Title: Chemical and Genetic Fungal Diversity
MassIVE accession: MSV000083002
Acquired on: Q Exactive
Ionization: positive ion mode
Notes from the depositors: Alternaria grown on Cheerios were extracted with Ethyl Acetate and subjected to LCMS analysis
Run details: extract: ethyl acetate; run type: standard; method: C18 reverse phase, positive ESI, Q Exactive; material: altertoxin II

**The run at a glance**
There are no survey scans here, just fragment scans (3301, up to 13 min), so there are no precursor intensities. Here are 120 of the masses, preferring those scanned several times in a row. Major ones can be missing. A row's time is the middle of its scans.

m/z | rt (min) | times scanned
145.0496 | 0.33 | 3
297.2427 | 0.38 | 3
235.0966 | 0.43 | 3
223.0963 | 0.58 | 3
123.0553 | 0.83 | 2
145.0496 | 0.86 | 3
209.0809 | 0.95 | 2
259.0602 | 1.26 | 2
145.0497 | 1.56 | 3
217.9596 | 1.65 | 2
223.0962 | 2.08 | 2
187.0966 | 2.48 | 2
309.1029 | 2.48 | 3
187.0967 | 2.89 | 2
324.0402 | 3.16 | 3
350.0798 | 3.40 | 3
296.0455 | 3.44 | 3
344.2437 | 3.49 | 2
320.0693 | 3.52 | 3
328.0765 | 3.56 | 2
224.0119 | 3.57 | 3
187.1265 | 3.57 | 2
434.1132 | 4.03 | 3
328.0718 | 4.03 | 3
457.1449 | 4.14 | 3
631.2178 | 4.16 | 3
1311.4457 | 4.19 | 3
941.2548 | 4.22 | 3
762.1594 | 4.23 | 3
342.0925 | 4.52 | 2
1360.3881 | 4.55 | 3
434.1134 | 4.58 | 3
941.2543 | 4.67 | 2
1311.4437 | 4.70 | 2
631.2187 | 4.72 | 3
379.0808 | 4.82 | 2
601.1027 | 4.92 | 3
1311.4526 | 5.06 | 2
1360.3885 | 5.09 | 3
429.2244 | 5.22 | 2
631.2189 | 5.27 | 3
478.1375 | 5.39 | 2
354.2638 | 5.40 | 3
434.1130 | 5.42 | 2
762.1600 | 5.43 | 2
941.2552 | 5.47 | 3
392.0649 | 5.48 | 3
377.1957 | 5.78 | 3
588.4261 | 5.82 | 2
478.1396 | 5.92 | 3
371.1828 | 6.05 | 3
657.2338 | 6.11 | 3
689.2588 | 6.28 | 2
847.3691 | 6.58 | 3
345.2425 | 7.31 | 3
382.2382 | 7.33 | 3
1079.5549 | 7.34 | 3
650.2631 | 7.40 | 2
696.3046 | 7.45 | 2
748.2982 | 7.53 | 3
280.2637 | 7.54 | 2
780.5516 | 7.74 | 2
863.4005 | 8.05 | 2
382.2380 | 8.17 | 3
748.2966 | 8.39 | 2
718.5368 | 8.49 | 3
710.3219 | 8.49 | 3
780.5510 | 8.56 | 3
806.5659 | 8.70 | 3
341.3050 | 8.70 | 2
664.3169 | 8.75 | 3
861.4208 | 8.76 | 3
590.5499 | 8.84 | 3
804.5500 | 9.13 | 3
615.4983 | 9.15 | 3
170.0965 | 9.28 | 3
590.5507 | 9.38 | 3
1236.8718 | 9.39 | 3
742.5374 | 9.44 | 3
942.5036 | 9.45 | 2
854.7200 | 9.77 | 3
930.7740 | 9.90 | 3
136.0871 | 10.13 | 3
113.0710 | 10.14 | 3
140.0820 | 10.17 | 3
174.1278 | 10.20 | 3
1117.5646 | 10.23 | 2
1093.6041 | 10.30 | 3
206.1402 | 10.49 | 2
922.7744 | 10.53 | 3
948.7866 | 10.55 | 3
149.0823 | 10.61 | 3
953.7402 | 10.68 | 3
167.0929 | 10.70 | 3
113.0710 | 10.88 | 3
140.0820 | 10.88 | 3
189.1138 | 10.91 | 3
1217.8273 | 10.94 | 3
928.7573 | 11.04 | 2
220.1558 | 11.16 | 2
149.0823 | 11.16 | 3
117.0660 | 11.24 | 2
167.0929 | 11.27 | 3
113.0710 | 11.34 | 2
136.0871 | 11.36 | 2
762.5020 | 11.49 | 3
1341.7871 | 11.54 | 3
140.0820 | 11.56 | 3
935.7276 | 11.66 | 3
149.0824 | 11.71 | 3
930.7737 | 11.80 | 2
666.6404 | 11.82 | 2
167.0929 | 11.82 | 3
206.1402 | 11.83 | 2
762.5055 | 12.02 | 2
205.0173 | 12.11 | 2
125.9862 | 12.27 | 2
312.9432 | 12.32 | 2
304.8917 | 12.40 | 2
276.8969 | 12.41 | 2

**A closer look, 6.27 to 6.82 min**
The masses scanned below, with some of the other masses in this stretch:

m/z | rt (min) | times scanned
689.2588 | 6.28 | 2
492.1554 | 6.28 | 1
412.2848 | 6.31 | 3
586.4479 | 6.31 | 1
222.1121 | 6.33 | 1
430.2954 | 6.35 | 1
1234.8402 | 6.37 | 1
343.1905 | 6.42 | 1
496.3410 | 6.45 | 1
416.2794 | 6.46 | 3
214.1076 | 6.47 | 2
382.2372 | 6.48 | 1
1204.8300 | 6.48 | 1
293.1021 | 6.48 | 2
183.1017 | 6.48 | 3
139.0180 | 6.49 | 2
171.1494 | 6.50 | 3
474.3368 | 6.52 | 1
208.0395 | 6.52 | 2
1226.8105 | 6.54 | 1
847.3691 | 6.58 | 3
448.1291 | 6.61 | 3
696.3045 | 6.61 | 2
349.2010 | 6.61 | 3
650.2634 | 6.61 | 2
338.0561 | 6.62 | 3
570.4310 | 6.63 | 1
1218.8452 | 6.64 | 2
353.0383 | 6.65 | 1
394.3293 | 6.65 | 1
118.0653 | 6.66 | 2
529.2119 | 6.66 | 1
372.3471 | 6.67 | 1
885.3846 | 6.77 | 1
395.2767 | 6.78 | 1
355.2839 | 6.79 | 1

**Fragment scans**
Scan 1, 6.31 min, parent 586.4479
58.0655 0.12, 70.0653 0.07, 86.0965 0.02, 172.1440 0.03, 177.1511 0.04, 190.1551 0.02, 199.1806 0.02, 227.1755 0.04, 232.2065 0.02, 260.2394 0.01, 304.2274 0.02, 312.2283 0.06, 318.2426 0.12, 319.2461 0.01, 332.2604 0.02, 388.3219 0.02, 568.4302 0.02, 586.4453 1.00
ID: Small ions: 172.1440 C8H18N3O+, 86.0965 C5H12N+, 70.0653 C4H8N+, 58.0655 C3H8N+.

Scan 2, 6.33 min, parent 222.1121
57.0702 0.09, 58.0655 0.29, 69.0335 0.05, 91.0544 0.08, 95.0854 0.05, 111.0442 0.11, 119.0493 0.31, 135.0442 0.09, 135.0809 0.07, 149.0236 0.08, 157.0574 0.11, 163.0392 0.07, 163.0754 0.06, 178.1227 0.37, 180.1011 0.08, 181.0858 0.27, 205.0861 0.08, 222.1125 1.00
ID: The ion is C12H16NO3+.
Assigned peaks:
57.0702: C4H9+ loss of C8H7NO3
58.0655: C3H8N+ loss of C9H8O3
69.0335: C4H5O+ loss of C8H11NO2
91.0544: C7H7+ loss of C5H9NO3
95.0854: C7H11+ loss of C5H5NO3
111.0442: C6H7O2+ loss of C6H9NO
119.0493: C8H7O+ loss of C4H9NO2
135.0442: C8H7O2+ loss of C4H9NO
135.0809: C9H11O+ loss of C3H5NO2
149.0236: C8H5O3+ loss of C4H11N
163.0392: C9H7O3+ loss of C3H9N
163.0754: C10H11O2+ loss of C2H5NO
178.1227: C11H16NO+ loss of CO2
180.1011: C10H14NO2+ loss of C2H2O
181.0858: C10H13O3+ loss of C2H3N
205.0861: C12H13O3+ loss of NH3
222.1125: C12H16NO3+ precursor

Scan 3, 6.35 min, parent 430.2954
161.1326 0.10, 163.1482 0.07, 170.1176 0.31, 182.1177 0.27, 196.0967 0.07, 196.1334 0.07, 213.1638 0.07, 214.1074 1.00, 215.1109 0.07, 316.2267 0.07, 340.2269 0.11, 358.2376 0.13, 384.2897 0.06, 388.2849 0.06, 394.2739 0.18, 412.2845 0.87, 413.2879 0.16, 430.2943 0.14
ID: Level 2: C26H39NO4 | [M+H]+ | CCC(C)c1c(O)c(C(=O)C2C3C(C)CC(C)CC3C=CC2C2(C)OC2C)c(O)n1C.
Assigned peaks:
161.1326: C12H17+
163.1482: C12H19+
170.1176: C9H16NO2+ (piece *c1c(O)c(C(C)CC)n(C)c1O)
182.1177: C10H16NO2+
196.0967: C10H14NO3+ (piece *C(=O)c1c(O)c(C(C)CC)n(C)c1O)
196.1334: C11H18NO2+
213.1638: C16H21+
214.1074: C10H16NO4+
316.2267: C20H30NO2+ loss of C6H10O2
340.2269: C22H30NO2+ loss of C4H10O2
358.2376: C22H32NO3+ (piece *C1C=CC2CC(C)CC(C)C2C1C(=O)c1c(O)c(C(C)CC)n(C)c1O)
384.2897: C25H38NO2+ loss of CH2O2
388.2849: C24H38NO3+ loss of C2H2O
394.2739: C26H36NO2+ loss of 2 H2O
412.2845: C26H38NO3+ loss of H2O
430.2943: C26H40NO4+ precursor

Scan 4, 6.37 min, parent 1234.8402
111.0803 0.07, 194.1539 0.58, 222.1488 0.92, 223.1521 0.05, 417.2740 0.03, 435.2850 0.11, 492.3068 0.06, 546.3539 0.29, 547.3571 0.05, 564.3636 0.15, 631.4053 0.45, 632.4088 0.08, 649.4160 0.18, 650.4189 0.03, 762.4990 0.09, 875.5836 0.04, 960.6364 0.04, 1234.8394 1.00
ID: Ion C62H112N11O14+, likely [M+H]+ of C62H111N11O14; structure open. Likely class: Peptidomimetics.
Possible structures for C62H111N11O14 [M+H]+ (probability):
CCC(=O)CC(O)CC(C)CC(NC(=O)C1CC(C)CN1C(=O)C=CC(C)CC)C(=O)NC(C(=O)NC(C)(C)C(=O)NC(CC(C)C)C(=O)NC(CC(C)C)C(=O)NC(C)(C)C(=O)NC(C)(C)C(=O)NCCC(=O)NC(C)CCCON)C(O)C(C)C, p=0.12
Leucinostatin K, CCC(=O)CC(O)CC(C)CC(NC(=O)C1CC(C)CN1C(=O)C=CC(C)CC)C(=O)NC(C(=O)NC(C)(C)C(=O)NC(CC(C)C)C(=O)NC(CC(C)C)C(=O)NC(C)(C)C(=O)NC(C)(C)C(=O)NCCC(=O)NC(C)C[N+](C)(C)[O-])C(O)C(C)C, p=0.06
none of these, p=0.82
Assigned peaks:
111.0803: C7H11O+
194.1539: C12H20NO+
222.1488: C13H20NO2+
435.2850: C24H39N2O5+
1234.8394: C62H112N11O14+ precursor

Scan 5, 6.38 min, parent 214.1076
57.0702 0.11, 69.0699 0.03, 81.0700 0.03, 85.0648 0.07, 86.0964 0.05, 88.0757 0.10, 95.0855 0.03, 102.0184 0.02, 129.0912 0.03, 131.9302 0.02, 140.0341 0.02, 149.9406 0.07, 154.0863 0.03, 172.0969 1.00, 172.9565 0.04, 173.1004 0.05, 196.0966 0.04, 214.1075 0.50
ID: The ion is C10H16NO4+.
Assigned peaks:
57.0702: C4H9+ loss of C6H7NO4
85.0648: C5H9O+ loss of C5H7NO3
86.0964: C5H12N+ loss of C5H4O4
88.0757: C4H10NO+ loss of C6H6O3
172.0969: C8H14NO3+ loss of C2H2O
196.0966: C10H14NO3+ loss of H2O
214.1075: C10H16NO4+ precursor

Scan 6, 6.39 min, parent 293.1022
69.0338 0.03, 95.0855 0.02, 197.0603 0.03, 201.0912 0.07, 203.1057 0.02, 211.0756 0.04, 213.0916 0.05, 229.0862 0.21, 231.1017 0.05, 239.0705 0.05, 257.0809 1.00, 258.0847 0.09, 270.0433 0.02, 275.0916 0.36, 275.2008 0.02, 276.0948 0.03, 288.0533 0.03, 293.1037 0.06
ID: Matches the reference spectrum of Altenuene. Formula C15H16O6, ion [M+H]+, structure COc1cc(O)c2c(c1)C1=CC(O)C(O)CC1(C)OC2=O.
Assigned peaks:
69.0338: C4H5O+
213.0916: C14H13O2+ loss of CH4O4
229.0862: C14H13O3+ loss of CH2O2 + H2O
231.1017: C14H15O3+ loss of CH2O3
239.0705: C15H11O3+ loss of 3 H2O
257.0809: C15H13O4+ loss of 2 H2O
275.0916: C15H15O5+ loss of H2O
293.1037: C15H17O6+ precursor

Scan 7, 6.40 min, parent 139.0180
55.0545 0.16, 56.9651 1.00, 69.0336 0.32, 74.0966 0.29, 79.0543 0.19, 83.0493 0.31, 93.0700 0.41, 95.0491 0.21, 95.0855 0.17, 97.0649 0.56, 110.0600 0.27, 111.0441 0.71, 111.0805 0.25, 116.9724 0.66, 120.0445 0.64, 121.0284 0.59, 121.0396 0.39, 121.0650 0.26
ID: Likely calcium adduct ion: CaC4H7N2O+. A better scan would help confirm this.

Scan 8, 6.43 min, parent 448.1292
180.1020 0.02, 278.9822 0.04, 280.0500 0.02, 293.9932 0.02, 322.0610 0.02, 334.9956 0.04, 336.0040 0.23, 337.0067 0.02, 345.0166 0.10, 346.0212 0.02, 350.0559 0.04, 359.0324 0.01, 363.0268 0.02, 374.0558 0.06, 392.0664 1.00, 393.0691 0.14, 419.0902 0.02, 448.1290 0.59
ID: Reads as metal adduct ion.

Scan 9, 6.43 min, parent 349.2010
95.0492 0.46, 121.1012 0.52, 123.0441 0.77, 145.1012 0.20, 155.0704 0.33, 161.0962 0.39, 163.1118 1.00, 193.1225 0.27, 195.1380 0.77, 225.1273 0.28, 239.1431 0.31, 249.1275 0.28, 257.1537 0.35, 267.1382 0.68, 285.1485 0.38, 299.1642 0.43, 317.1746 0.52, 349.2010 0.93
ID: The ion is C20H29O5+.
Assigned peaks:
95.0492: C6H7O+
121.1012: C9H13+
123.0441: C7H7O2+
145.1012: C11H13+
155.0704: C8H11O3+ loss of C12H18O2
161.0962: C11H13O+ loss of C9H16O4
163.1118: C11H15O+ loss of C9H14O4
193.1225: C12H17O2+ loss of C8H12O3
195.1380: C12H19O2+ loss of C8H10O3
239.1431: C17H19O+
249.1275: C18H17O+
257.1537: C17H21O2+ loss of C3H8O3
267.1382: C18H19O2+
285.1485: C18H21O3+
299.1642: C19H23O3+
317.1746: C19H25O4+ loss of CH4O
349.2010: C20H29O5+ precursor

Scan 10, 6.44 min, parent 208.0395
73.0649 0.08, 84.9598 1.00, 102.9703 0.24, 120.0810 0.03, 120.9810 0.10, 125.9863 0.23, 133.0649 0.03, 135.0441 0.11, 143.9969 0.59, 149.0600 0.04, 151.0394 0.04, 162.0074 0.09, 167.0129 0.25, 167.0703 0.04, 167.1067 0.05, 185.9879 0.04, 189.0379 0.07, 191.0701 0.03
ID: Likely calcium adduct ion: CaC7H10N3O2+. A better scan would help confirm this.

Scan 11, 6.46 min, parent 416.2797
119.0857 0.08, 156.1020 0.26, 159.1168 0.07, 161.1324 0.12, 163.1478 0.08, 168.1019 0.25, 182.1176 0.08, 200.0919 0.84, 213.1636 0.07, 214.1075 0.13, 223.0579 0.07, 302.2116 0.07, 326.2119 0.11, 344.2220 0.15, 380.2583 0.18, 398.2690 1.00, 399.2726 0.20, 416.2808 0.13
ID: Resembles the [M+H]+ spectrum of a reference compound (CCC(C)c1c(O)c(C(=O)C2C3C(C)CC(C)CC3C=CC2C2(C)OC2C)c(O)n1C, m/z 430.2952); the precursor differs by -CH2. That gives C25H37NO4 ([M+H]+). Most simply one CH2 fewer (demethylated form or lower homolog), position undetermined. The formula is firmer than the structure.
Assigned peaks:
119.0857: C9H11+
156.1020: C8H14NO2+
159.1168: C12H15+
161.1324: C12H17+
163.1478: C12H19+
168.1019: C9H14NO2+
182.1176: C10H16NO2+
200.0919: C9H14NO4+
213.1636: C16H21+
214.1075: C10H16NO4+
302.2116: C19H28NO2+ loss of C6H10O2
326.2119: C21H28NO2+ loss of C4H10O2
344.2220: C21H30NO3+ loss of C4H8O
380.2583: C25H34NO2+ loss of 2 H2O
398.2690: C25H36NO3+ loss of H2O
416.2808: C25H38NO4+ precursor

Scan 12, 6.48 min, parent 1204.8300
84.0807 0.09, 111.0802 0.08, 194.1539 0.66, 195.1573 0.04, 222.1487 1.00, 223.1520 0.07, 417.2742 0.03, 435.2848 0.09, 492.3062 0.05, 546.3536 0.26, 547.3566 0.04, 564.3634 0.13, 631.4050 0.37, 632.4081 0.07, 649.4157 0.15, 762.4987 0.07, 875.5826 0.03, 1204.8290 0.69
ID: Level 3: C61H109N11O13 | [M+H]+ | Leucinostatin B or isomer | CCC(=O)CC(O)CC(C)CC(NC(=O)C1CC(C)CN1C(=O)C=CC(C)CC)C(=O)NC(C(=O)NC(C)(C)C(=O)NC(CC(C)C)C(=O)NC(CC(C)C)C(=O)NC(C)(C)C(=O)NC(C)(C)C(=O)NCCC(=O)NC(C)CNC)C(O)C(C)C. (Organic acids and derivatives > Carboxylic acids and derivatives).
Assigned peaks:
84.0807: C5H10N+
111.0802: C7H11O+
194.1539: C12H20NO+
222.1487: C13H20NO2+
417.2742: C24H37N2O4+
435.2848: C24H39N2O5+
1204.8290: C61H110N11O13+ precursor

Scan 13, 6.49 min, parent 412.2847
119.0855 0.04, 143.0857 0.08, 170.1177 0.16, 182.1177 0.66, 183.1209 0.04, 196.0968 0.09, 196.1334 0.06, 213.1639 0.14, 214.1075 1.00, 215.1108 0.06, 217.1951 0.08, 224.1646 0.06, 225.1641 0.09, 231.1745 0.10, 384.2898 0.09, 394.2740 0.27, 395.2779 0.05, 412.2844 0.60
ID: The ion is C26H38NO3+.
Assigned peaks:
119.0855: C9H11+
143.0857: C11H11+
170.1177: C9H16NO2+
182.1177: C10H16NO2+
196.0968: C10H14NO3+
196.1334: C11H18NO2+
213.1639: C16H21+ loss of C10H17NO3
217.1951: C16H25+ loss of C10H13NO3
224.1646: C13H22NO2+ loss of C13H16O
225.1641: C17H21+ loss of C9H17NO3
231.1745: C16H23O+ loss of C10H15NO2
384.2898: C25H38NO2+ loss of CO
394.2740: C26H36NO2+ loss of H2O
412.2844: C26H38NO3+ precursor

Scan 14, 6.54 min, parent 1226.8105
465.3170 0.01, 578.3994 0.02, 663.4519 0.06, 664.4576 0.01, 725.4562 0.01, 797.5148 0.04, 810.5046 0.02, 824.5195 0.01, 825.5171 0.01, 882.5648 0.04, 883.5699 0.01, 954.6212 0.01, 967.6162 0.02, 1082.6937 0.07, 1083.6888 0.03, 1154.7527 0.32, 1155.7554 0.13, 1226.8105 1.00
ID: Appears at about the same time as scan 12, and together they fit one molecule, C61H109N11O13, as [M+H]+ there and [M+Na]+ here. [M+Na]+ of C61H109N11O13; probably Leucinostatin B, CCC(=O)CC(O)CC(C)CC(NC(=O)C1CC(C)CN1C(=O)C=CC(C)CC)C(=O)NC(C(=O)NC(C)(C)C(=O)NC(CC(C)C)C(=O)NC(CC(C)C)C(=O)NC(C)(C)C(=O)NC(C)(C)C(=O)NCCC(=O)NC(C)CNC)C(O)C(C)C or a near isomer.
Assigned peaks:
1082.6937: C53H93N11NaO11+ loss of C8H16O2
1226.8105: C61H109N11NaO13+ precursor

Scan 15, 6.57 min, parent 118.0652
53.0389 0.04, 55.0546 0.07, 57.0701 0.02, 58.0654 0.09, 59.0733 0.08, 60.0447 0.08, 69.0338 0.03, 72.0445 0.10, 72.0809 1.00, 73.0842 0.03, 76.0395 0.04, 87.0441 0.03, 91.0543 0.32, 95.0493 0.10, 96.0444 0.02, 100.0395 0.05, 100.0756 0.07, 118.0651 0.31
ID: Ion formula probably C8H8N+.

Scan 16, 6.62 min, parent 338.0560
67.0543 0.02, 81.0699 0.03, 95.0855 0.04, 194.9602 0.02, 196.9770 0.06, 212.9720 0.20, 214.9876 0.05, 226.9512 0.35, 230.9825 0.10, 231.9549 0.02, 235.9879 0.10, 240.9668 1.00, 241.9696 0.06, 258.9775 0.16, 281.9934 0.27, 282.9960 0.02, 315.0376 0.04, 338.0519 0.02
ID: Reads as inorganic or metal-containing ion.

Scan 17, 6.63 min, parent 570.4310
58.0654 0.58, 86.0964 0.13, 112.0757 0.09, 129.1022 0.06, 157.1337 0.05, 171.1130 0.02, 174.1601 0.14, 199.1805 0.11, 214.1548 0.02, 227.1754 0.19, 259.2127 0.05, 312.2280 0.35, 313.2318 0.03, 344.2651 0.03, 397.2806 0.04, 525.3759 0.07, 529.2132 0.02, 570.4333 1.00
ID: Ion formula probably C28H56N7O5+.
Assigned peaks:
58.0654: C3H8N+
86.0964: C5H12N+
112.0757: C6H10NO+
129.1022: C6H13N2O+
157.1337: C8H17N2O+
174.1601: C8H20N3O+
199.1805: C11H23N2O+
214.1548: C10H20N3O2+
227.1754: C12H23N2O2+
259.2127: C12H27N4O2+
312.2280: C16H30N3O3+
344.2651: C16H34N5O3+
397.2806: C20H37N4O4+ loss of C8H19N3O
525.3759: C26H49N6O5+ loss of C2H7N
570.4333: C28H56N7O5+ precursor

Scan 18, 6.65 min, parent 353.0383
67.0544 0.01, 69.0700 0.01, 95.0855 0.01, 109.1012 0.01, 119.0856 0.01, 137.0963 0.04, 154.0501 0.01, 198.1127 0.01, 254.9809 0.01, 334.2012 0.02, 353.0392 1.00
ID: Small ions: 154.0501 C7H8NO3+, 137.0963 C9H13O+, 119.0856 C9H11+, 109.1012 C8H13+, 95.0855 C7H11+, 69.0700 C5H9+, 67.0544 C5H7+.

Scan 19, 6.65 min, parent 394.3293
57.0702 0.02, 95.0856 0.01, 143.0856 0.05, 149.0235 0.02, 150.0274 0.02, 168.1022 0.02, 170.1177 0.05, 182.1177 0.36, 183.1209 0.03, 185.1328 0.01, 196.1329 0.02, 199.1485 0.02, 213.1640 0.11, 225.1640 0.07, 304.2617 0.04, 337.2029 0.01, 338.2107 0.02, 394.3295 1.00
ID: The ion is C22H45NNaO3+. This ion alone may not settle the call.

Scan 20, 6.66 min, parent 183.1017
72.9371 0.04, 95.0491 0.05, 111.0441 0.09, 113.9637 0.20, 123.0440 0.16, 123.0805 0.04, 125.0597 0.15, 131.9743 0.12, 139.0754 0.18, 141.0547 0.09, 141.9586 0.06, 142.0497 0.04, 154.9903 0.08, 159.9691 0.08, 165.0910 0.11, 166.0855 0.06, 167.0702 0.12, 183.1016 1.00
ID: Ion C10H15O3+, likely [M+H]+ of C10H14O3; structure open.
Possible structures for C10H14O3 [M+H]+ (probability):
Ramulosin, CC1CC2CCCC(O)=C2C(=O)O1, p=0.10
none of these, p=0.90
Assigned peaks:
95.0491: C6H7O+ loss of C4H8O2
111.0441: C6H7O2+ loss of C4H8O
123.0440: C7H7O2+ loss of C3H8O
123.0805: C8H11O+ loss of C2H4O2
125.0597: C7H9O2+ loss of C3H6O
139.0754: C8H11O2+ loss of C2H4O
141.0547: C7H9O3+ loss of C3H6
165.0910: C10H13O2+ loss of H2O
167.0702: C9H11O3+ loss of CH4
183.1016: C10H15O3+ precursor

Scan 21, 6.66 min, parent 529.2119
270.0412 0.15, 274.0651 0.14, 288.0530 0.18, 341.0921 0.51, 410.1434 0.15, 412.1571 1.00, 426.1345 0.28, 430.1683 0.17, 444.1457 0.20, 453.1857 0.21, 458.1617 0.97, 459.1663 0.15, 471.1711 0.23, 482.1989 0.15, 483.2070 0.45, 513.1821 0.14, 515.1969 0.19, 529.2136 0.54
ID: Precursor loses CH2O2 to 483.2070. Candidate ion formulas, none certain: C26H33N4O6S+, score 0.17.

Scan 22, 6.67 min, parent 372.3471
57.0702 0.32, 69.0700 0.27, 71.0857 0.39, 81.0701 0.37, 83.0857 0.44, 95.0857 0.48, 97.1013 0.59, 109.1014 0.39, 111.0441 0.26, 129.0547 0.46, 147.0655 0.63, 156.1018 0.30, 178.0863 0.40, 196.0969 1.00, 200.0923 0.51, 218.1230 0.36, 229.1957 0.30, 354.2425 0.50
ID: Ion formula probably C22H46NO3+. A better scan would help confirm this.
Assigned peaks:
57.0702: C4H9+
69.0700: C5H9+
71.0857: C5H11+
81.0701: C6H9+
83.0857: C6H11+
95.0857: C7H11+
97.1013: C7H13+
109.1014: C8H13+
111.0441: C6H7O2+
129.0547: C6H9O3+
156.1018: C8H14NO2+

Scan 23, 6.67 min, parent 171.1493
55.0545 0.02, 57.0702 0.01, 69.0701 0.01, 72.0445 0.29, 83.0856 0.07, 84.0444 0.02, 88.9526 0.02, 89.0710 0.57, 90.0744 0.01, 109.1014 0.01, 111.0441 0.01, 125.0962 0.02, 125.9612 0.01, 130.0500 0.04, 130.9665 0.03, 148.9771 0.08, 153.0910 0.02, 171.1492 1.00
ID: [M+H]+ of C9H18N2O; best candidate, uncertain: 3-Cyclohexyl-1,1-dimethylurea, CN(C)C(=O)NC1CCCCC1.
Possible structures for C9H18N2O [M+H]+ (probability):
3-Cyclohexyl-1,1-dimethylurea, CN(C)C(=O)NC1CCCCC1, p=0.60
none of these, p=0.40
Assigned peaks:
55.0545: C4H7+ loss of C5H12N2O
72.0445: C3H6NO+ loss of C6H13N
83.0856: C6H11+ loss of C3H8N2O
84.0444: C4H6NO+ loss of C5H13N
89.0710: C3H9N2O+ loss of C6H10
171.1492: C9H19N2O+ precursor

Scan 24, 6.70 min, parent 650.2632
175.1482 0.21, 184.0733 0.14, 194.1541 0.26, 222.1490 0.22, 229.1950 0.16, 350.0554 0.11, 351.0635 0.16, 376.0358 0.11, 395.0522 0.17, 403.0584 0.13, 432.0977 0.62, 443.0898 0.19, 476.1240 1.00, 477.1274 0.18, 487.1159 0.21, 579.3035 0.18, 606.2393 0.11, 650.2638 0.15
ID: Unassigned.

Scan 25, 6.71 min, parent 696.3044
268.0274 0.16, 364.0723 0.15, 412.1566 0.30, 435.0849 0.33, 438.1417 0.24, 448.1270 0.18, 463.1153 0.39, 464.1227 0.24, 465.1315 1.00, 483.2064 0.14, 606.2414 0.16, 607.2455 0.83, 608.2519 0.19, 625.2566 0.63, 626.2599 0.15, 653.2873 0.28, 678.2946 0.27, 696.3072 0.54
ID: Precursor loses H2O to 678.2946.

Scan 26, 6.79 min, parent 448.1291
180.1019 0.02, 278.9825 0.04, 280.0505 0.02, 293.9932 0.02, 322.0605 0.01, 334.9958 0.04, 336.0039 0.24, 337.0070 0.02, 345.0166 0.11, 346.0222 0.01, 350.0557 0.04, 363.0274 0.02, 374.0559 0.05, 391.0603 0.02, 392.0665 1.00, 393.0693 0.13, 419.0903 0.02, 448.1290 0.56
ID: Reads as metal adduct ion.

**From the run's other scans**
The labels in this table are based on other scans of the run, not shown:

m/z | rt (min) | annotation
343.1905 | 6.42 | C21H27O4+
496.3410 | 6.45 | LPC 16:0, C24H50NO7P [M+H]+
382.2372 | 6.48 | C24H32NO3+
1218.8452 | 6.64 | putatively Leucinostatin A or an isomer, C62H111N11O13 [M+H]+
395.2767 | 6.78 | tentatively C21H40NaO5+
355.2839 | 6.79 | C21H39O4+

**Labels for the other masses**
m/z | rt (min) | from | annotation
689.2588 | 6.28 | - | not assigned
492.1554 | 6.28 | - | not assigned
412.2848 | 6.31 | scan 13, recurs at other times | C26H38NO3+ (perhaps background, or a peak's tail)
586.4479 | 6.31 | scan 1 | not assigned
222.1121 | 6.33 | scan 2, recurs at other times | C12H16NO3+ (perhaps background, or a peak's tail)
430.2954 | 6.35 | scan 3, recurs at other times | putatively CCC(C)c1c(O)c(C(=O)C2C3C(C)CC(C)CC3C=CC2C2(C)OC2C)c(O)n1C, C26H39NO4 [M+H]+ (perhaps background, or a peak's tail)
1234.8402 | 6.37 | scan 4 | probably C62H111N11O14 [M+H]+
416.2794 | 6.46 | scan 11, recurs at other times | probably C25H37NO4 [M+H]+ (perhaps background, or a peak's tail)
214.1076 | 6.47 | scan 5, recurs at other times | C10H16NO4+ (perhaps background, or a peak's tail)
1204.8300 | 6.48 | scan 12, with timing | probably [M+H]+ of the molecule that gives 1226.8105 (likely Leucinostatin B or an isomer)
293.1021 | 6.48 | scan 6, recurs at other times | putatively Altenuene, C15H16O6 [M+H]+ (perhaps background, or a peak's tail)
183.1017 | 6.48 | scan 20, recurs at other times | probably C10H14O3 [M+H]+ (perhaps background, or a peak's tail)
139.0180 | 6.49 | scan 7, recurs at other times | probably a calcium adduct ion (perhaps background, or a peak's tail)
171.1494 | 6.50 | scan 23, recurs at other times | tentatively 3-Cyclohexyl-1,1-dimethylurea, C9H18N2O [M+H]+ (perhaps background, or a peak's tail)
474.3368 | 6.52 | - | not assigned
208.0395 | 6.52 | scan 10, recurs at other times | probably a calcium adduct ion (perhaps background, or a peak's tail)
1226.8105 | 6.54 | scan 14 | likely Leucinostatin B or an isomer, C61H109N11O13 [M+Na]+
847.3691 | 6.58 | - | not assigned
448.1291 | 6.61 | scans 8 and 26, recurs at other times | probably a metal adduct ion (perhaps background, or a peak's tail)
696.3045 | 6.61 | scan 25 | not assigned
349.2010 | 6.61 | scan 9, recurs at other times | C20H29O5+ (perhaps background, or a peak's tail)
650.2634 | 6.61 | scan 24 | not assigned
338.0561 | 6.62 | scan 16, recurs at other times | probably an inorganic or metal-containing ion (perhaps background, or a peak's tail)
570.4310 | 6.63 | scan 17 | tentatively C28H56N7O5+
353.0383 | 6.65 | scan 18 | not assigned
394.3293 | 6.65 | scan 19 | probably C22H45NNaO3+
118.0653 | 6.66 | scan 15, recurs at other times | tentatively C8H8N+ (perhaps background, or a peak's tail)
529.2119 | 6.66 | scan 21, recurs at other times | not assigned (perhaps background, or a peak's tail)
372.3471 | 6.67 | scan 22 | tentatively C22H46NO3+
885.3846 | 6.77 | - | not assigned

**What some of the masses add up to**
- At 6.54 min, 2 masses probably come from one molecule, likely Leucinostatin B or an isomer (C61H109N11O13): 1226.8105 [M+Na]+ and 1204.8300 [M+H]+.